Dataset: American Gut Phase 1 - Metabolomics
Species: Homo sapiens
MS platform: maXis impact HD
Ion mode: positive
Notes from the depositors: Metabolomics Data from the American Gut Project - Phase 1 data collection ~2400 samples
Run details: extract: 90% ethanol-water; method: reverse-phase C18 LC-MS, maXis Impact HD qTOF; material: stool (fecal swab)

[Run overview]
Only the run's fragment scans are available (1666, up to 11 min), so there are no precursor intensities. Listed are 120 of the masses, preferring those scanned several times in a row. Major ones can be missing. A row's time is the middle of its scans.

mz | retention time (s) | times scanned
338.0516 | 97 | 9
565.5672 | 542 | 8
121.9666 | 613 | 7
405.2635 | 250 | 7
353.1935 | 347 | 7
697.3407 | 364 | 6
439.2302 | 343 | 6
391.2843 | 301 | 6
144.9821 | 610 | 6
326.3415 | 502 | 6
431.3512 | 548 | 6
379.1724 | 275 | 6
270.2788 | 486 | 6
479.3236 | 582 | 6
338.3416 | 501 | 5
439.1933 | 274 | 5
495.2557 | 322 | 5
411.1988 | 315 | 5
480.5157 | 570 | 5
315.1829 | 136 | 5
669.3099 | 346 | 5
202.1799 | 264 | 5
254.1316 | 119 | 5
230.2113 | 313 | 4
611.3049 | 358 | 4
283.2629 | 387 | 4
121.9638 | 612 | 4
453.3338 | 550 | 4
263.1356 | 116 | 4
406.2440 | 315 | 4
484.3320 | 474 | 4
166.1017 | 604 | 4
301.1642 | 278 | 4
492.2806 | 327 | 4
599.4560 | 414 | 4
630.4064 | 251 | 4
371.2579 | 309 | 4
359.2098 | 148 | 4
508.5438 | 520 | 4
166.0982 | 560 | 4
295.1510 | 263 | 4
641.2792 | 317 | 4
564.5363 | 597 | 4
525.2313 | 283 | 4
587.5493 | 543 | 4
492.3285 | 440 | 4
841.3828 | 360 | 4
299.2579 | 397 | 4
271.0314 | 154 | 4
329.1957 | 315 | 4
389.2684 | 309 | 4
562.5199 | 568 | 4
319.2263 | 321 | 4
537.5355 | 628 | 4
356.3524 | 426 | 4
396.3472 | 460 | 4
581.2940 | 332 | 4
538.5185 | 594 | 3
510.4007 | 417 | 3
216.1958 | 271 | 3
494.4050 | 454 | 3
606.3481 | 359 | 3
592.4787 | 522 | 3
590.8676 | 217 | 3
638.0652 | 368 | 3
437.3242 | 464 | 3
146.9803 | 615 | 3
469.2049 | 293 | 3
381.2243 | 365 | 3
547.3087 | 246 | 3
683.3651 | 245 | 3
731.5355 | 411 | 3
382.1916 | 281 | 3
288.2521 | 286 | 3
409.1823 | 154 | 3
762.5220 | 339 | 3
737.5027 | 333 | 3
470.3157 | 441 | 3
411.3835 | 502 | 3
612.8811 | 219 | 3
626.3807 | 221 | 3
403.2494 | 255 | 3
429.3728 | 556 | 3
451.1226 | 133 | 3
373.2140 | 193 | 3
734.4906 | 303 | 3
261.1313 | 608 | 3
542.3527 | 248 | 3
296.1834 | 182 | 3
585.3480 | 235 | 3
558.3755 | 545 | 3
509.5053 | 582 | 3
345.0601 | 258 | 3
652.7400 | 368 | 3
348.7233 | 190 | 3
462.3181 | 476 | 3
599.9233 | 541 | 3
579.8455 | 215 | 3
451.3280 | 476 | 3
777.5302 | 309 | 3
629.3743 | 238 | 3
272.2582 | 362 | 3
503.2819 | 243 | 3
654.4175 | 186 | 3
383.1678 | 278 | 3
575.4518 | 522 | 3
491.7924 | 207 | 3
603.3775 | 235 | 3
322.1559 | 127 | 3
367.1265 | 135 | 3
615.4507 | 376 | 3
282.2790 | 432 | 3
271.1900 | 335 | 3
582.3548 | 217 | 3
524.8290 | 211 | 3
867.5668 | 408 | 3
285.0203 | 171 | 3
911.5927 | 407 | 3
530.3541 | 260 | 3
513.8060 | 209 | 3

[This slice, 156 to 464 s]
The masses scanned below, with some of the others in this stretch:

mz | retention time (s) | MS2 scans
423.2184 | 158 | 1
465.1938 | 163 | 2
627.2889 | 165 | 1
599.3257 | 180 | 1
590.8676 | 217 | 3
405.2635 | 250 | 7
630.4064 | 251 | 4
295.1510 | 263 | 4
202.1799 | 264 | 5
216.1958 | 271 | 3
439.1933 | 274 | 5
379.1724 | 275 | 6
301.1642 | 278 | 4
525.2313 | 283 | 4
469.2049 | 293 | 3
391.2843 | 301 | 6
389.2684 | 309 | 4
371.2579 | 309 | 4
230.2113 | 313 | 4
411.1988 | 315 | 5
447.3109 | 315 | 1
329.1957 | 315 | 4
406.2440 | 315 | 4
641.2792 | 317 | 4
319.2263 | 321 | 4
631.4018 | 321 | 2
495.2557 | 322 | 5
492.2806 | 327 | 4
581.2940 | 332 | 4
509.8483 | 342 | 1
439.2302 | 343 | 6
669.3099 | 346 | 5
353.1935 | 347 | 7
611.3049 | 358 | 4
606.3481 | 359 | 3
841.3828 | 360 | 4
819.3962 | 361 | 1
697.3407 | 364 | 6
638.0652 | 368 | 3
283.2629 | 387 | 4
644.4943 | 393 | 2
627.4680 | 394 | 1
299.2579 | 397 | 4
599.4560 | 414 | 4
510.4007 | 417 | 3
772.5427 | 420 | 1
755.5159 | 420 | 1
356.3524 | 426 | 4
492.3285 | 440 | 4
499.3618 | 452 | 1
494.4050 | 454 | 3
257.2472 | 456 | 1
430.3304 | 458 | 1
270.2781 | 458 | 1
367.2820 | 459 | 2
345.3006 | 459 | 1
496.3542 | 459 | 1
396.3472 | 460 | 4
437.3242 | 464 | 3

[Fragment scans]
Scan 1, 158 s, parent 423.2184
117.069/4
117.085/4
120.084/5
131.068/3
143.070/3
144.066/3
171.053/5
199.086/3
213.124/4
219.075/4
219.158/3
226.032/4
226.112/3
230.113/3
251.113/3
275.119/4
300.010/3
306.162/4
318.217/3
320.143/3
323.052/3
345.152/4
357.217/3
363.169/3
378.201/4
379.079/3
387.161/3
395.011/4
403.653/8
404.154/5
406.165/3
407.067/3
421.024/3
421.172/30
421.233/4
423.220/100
By mass alone: 143.070 C7H11O3+, 117.069 C9H9+.

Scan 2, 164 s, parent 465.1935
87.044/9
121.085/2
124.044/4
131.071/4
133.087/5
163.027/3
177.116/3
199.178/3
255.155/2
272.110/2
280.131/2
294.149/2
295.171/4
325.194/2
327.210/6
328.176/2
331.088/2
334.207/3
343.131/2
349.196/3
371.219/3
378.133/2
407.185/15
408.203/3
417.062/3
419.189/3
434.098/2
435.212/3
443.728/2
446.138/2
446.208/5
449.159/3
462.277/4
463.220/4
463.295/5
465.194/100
Ion formula probably C18H34NaO12+. This scan alone may not settle the call.

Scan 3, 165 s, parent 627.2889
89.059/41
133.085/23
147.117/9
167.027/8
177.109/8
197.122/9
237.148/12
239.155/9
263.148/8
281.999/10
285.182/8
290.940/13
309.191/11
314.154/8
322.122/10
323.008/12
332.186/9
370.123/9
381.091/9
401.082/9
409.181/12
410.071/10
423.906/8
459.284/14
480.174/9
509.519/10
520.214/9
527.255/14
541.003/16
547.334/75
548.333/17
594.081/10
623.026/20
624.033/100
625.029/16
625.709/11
By mass alone: 147.117 C11H15+, 89.059 C4H9O2+.

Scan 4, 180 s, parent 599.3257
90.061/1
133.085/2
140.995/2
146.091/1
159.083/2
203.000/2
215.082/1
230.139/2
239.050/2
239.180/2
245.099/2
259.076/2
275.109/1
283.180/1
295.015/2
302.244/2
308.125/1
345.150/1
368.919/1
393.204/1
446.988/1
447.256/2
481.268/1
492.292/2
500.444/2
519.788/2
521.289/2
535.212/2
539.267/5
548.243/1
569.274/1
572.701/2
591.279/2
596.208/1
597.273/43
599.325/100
Ion formula probably C25H52NaO14+. This ion alone may not settle the call.

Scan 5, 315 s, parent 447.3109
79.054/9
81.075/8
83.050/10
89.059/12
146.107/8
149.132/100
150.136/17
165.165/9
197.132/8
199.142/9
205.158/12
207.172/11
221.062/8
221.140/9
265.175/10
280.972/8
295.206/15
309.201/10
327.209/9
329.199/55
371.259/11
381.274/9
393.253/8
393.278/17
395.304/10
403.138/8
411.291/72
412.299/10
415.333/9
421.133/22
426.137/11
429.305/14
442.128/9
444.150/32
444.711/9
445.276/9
Ion formula probably C27H43O5+.
Ranked candidates:
- CC(CCC(=O)O)C1CCC2(C)C3C(=O)CC4C(C)(C)C(O)CCC4(C)C3C(=O)CC12C as [M+H]+ (0.14)
- Ecdysone, CC(C(O)CCC(C)(C)O)C1CCC2(O)C3=CC(=O)C4CC(O)C(O)CC4(C)C3CCC12C as [M+H-H2O]+ (0.05)
- none of these (0.81)
Annotated peaks:
- 79.054: C6H7+
- 83.050: C5H7O+
- 149.132: C11H17+
- 197.132: C15H17+
- 205.158: C14H21O+
- 371.259: C24H35O3+
- 393.278: C27H37O2+
- 411.291: C27H39O3+

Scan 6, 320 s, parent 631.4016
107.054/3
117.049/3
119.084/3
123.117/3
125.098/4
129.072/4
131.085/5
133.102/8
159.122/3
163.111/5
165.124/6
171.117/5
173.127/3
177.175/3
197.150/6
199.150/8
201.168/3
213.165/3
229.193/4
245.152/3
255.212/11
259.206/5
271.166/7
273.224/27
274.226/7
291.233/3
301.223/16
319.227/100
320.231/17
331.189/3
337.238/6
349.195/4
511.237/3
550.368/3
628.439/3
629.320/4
By mass alone: 131.085 C10H11+.

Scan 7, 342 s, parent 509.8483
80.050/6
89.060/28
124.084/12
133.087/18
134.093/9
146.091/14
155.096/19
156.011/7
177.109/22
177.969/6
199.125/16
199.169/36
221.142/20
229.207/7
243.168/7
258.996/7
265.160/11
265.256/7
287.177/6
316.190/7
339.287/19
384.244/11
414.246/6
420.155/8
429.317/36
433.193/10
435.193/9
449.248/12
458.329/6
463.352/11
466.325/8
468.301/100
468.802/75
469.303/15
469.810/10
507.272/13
By mass alone: 146.091 C5H12N3O2+, 89.060 C4H9O2+, 80.050 C5H6N+.

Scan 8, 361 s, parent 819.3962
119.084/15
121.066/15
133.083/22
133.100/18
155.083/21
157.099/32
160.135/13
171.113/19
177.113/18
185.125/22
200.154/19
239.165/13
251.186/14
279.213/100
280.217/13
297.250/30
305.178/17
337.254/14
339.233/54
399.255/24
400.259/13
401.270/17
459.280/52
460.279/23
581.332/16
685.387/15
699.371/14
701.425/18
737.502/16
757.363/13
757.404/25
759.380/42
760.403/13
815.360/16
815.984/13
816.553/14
Ion formula probably C39H63O18+. This scan alone may not settle the call.

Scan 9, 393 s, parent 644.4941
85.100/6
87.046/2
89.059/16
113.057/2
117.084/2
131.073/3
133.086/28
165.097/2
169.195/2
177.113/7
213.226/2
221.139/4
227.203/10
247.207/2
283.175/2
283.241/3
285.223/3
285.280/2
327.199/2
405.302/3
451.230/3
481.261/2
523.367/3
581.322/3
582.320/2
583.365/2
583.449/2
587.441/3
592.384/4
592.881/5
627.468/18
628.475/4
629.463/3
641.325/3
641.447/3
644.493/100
[M+NH4]+ of C32H66O11; probably CCCCCCCCCCCCOCCOCCOCCOCCOCCOCCOCCOCCOCCOCCO or a near isomer.
Annotated peaks:
- 89.059: C4H9O2+
- 169.195: C12H25+
- 221.139: C13H19NO2+•
- 283.175: C12H27O7+
- 283.241: C21H31+
- 327.199: C14H31O8+
- 627.468: C32H67O11+
- 644.493: precursor

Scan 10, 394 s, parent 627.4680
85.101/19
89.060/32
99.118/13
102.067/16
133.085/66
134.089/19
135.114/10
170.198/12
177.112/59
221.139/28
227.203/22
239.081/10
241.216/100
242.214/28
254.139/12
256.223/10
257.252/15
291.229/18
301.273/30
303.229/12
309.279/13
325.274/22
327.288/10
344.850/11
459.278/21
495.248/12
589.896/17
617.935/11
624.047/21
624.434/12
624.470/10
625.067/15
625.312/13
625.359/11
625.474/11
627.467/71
Appears at about the same time as scan 9, and together they fit one molecule, C32H66O11, as [M+NH4]+ there and [M+H]+ here. That would make the ion C32H67O11+.
Ranked candidates for C32H66O11 [M+H]+:
- CCCCCCCCCCCCOCCOCCOCCOCCOCCOCCOCCOCCOCCOCCO (0.43)
- CCCCCCOCCOCCOCCOCCOCCOCCOCCOCCOCCOCCOCCCCCC (0.04)
- none of these (0.53)
Annotated peaks:
- 85.101: C6H13+
- 89.060: C4H9O2+
- 221.139: C10H21O5+
- 241.216: C15H29O2+
- 301.273: C18H37O3+
- 309.279: C20H37O2+
- 325.274: C20H37O3+
- 327.288: C20H39O3+
- 459.278: C20H43O11+
- 627.467: precursor

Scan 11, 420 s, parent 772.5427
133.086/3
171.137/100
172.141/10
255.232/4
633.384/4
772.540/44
[M+NH4]+ of C38H74O14, probably CCCCCCCC(=O)OCCOCCOCCOCCOCCOCCOCCOCCOCCOCCOCCOC(=O)CCCCCCC.
Ranked candidates for C38H74O14 [M+NH4]+:
- CCCCCCCC(=O)OCCOCCOCCOCCOCCOCCOCCOCCOCCOCCOCCOC(=O)CCCCCCC (0.72)
- CCCCCCCC(=O)OCCOCCOCCOCCOCCOCCOCCOCCOCCOCCOCCOC(=O)C(CC)CCCC (0.06)
- CCCCC(CC)C(=O)OCCOCCOCCOCCOCCOCCOCCOCCOCCOCCOCCOC(=O)C(CC)CCCC (0.04)
- none of these (0.18)
Annotated peaks:
- 171.137: C10H19O2+ from *CCOC(=O)CCCCCCC
- 255.232: C16H31O2+
- 772.540: precursor

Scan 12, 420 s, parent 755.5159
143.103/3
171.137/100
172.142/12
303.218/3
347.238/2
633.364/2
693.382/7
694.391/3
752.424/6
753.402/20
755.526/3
Comes out with scan 11, and together they fit one molecule, C38H74O14, as [M+NH4]+ there and [M+H]+ here. [M+H]+ of C38H74O14; a weak lead is CCCCCCCC(=O)OCCOCCOCCOCCOCCOCCOCCOCCOCCOCCOCCOC(=O)CCCCCCC or something close to it.
Ranked candidates for C38H74O14 [M+H]+:
- CCCCC(CC)C(=O)OCCOCCOCCOCCOCCOCCOCCOCCOCCOCCOCCOC(=O)C(CC)CCCC (0.26)
- CCCCCCCC(=O)OCCOCCOCCOCCOCCOCCOCCOCCOCCOCCOCCOC(=O)CCCCCCC (0.26)
- CCCCCCCC(=O)OCCOCCOCCOCCOCCOCCOCCOCCOCCOCCOCCOC(=O)C(CC)CCCC (0.06)
- CC(C)CCCCC(=O)OCCOCCOCCOCCOCCOCCOCCOCCOCCOCCOCCOC(=O)CCCCC(C)C (0.04)
- none of these (0.38)
Annotated peaks:
- 171.137: C10H19O2+

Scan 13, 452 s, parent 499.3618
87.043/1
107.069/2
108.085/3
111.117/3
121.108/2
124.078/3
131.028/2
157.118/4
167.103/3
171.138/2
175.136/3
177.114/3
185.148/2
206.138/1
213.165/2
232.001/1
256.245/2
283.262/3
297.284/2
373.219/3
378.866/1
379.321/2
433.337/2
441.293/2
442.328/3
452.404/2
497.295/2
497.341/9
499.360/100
The ion is C26H52NaO7+. This ion alone may not settle the call.

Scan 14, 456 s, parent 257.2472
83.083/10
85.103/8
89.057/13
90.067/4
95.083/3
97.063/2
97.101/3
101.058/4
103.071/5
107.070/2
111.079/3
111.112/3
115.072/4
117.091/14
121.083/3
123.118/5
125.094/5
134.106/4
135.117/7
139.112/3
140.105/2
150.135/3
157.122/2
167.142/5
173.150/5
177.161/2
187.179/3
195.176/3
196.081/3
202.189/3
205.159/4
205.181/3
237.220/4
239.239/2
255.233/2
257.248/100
The ion is C16H33O2+.

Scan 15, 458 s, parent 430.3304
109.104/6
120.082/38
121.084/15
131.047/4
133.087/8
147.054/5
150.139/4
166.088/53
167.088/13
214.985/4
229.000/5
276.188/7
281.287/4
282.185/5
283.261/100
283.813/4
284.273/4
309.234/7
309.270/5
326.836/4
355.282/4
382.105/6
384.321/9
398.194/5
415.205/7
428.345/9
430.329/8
The ion is C27H44NO3+. This scan alone may not settle the call.

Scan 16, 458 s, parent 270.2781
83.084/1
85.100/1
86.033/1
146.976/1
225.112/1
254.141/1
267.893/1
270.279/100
The ion is C17H36NO+. This scan alone may not settle the call.

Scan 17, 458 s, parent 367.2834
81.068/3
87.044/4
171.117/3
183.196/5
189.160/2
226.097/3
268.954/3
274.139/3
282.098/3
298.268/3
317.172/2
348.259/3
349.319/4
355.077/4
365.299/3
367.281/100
Ion formula probably C20H40NaO4+. This scan alone may not settle the call.

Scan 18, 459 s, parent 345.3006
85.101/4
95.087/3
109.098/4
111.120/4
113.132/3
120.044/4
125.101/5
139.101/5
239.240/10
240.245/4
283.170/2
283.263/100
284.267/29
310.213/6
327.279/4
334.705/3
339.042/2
[M+H]+ of C20H40O4; a weak lead is 2-(2-hydroxyethoxy)ethyl hexadecanoate, CCCCCCCCCCCCCCCC(=O)OCCOCCO or something close to it. Likely class: Fatty Acyls. This scan alone may not settle the call.
Annotated peaks:
- 283.263: C18H35O2+

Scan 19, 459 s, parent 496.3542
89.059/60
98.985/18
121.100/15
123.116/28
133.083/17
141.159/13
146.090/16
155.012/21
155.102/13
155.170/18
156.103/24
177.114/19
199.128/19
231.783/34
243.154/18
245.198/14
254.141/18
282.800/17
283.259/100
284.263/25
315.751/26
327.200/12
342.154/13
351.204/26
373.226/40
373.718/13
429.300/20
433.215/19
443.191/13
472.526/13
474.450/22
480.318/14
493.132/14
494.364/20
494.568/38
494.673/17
By mass alone: 123.116 C9H15+, 121.100 C9H13+, 89.059 C4H9O2+.

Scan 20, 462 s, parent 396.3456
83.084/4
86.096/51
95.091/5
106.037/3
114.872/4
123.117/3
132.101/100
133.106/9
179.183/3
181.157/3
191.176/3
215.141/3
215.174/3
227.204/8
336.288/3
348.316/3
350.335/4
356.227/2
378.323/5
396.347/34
A weak lead: FA 18:1 amide of leucine, C24H45NO3, [M+H]+. This scan alone may not settle the call.
Annotated peaks:
- 86.096: C5H12N+
- 132.101: C6H14NO2+
- 396.347: precursor

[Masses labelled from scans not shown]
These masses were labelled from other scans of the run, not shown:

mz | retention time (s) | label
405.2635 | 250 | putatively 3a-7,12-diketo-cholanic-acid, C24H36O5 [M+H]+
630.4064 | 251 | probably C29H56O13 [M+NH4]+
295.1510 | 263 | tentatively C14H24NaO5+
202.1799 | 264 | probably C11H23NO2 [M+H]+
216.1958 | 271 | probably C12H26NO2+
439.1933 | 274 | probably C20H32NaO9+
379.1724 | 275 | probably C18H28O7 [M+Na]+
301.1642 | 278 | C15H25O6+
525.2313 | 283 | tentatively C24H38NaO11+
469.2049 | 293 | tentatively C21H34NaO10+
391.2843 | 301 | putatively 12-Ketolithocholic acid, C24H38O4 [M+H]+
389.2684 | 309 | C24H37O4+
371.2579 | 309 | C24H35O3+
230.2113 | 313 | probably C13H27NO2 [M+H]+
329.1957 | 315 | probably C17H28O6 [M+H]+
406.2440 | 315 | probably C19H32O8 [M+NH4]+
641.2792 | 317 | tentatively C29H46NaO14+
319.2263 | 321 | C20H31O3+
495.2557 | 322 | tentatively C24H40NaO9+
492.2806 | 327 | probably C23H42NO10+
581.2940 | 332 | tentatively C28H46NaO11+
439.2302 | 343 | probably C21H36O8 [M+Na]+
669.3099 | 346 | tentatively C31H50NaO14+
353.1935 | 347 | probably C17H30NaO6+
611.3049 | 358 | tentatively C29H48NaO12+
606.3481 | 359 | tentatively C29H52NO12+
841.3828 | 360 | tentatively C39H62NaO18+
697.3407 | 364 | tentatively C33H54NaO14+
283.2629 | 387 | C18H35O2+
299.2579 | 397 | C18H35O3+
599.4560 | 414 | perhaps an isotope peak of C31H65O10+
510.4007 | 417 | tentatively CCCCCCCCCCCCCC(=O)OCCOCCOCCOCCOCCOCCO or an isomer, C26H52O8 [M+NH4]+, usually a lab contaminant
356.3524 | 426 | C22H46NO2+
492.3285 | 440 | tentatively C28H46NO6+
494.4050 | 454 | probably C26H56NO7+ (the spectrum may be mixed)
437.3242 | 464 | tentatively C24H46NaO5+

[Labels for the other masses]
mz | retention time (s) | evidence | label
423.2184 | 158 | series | likely an ethoxylated polymer, one of a series with steps of C2H4O
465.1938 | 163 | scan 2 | tentatively C18H34NaO12+
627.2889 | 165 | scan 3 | unassigned
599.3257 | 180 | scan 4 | tentatively C25H52NaO14+, in a PEG-type series, so probably a contaminant
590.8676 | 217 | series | likely an ethoxylated polymer, one of a series with steps of C2H4O
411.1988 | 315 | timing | probably [M+Na]+ of the molecule that gives 406.2440 (C19H32O8)
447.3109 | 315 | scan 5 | tentatively C27H43O5+
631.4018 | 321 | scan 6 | unassigned
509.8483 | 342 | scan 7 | unassigned
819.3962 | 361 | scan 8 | tentatively C39H63O18+
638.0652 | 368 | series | likely an ethoxylated polymer, one of a series with steps of C2H4O
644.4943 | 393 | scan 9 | likely CCCCCCCCCCCCOCCOCCOCCOCCOCCOCCOCCOCCOCCOCCO or an isomer, C32H66O11 [M+NH4]+, usually a lab contaminant
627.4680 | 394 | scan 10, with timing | probably [M+H]+ of the molecule that gives 644.4943 (likely CCCCCCCCCCCCOCCOCCOCCOCCOCCOCCOCCOCCOCCOCCO or an isomer), usually a lab contaminant
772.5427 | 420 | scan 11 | likely CCCCCCCC(=O)OCCOCCOCCOCCOCCOCCOCCOCCOCCOCCOCCOC(=O)CCCCCCC, C38H74O14 [M+NH4]+, usually a lab contaminant
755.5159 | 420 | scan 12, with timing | probably [M+H]+ of the molecule that gives 772.5427 (C38H74O14), usually a lab contaminant
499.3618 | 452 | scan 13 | probably C26H52NaO7+
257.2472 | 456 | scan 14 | probably C16H33O2+
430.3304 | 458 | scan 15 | probably C27H44NO3+
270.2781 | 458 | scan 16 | probably C17H36NO+
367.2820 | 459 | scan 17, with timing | probably [M+Na]+ of the molecule that gives 345.3006 (tentatively 2-(2-hydroxyethoxy)ethyl hexadecanoate or an isomer), usually a lab contaminant
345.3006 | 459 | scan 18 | tentatively 2-(2-hydroxyethoxy)ethyl hexadecanoate or an isomer, C20H40O4 [M+H]+, usually a lab contaminant
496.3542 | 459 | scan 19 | unassigned
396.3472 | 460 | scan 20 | tentatively FA 18:1 amide of leucine, C24H45NO3 [M+H]+

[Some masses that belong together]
- At 315 s, 2 masses probably come from one molecule, C19H32O8: 406.2440 [M+NH4]+ and 411.1988 [M+Na]+.
- At 393 s, 2 masses probably come from one molecule, likely CCCCCCCCCCCCOCCOCCOCCOCCOCCOCCOCCOCCOCCOCCO or an isomer (C32H66O11), usually a lab contaminant: 644.4943 [M+NH4]+ and 627.4680 [M+H]+.
- At 420 s, 2 masses probably come from one molecule, likely CCCCCCCC(=O)OCCOCCOCCOCCOCCOCCOCCOCCOCCOCCOCCOC(=O)CCCCCCC (C38H74O14), usually a lab contaminant: 772.5427 [M+NH4]+ and 755.5159 [M+H]+.
- At 459 s, 2 masses probably come from one molecule, tentatively 2-(2-hydroxyethoxy)ethyl hexadecanoate or an isomer (C20H40O4), usually a lab contaminant: 345.3006 [M+H]+ and 367.2820 [M+Na]+.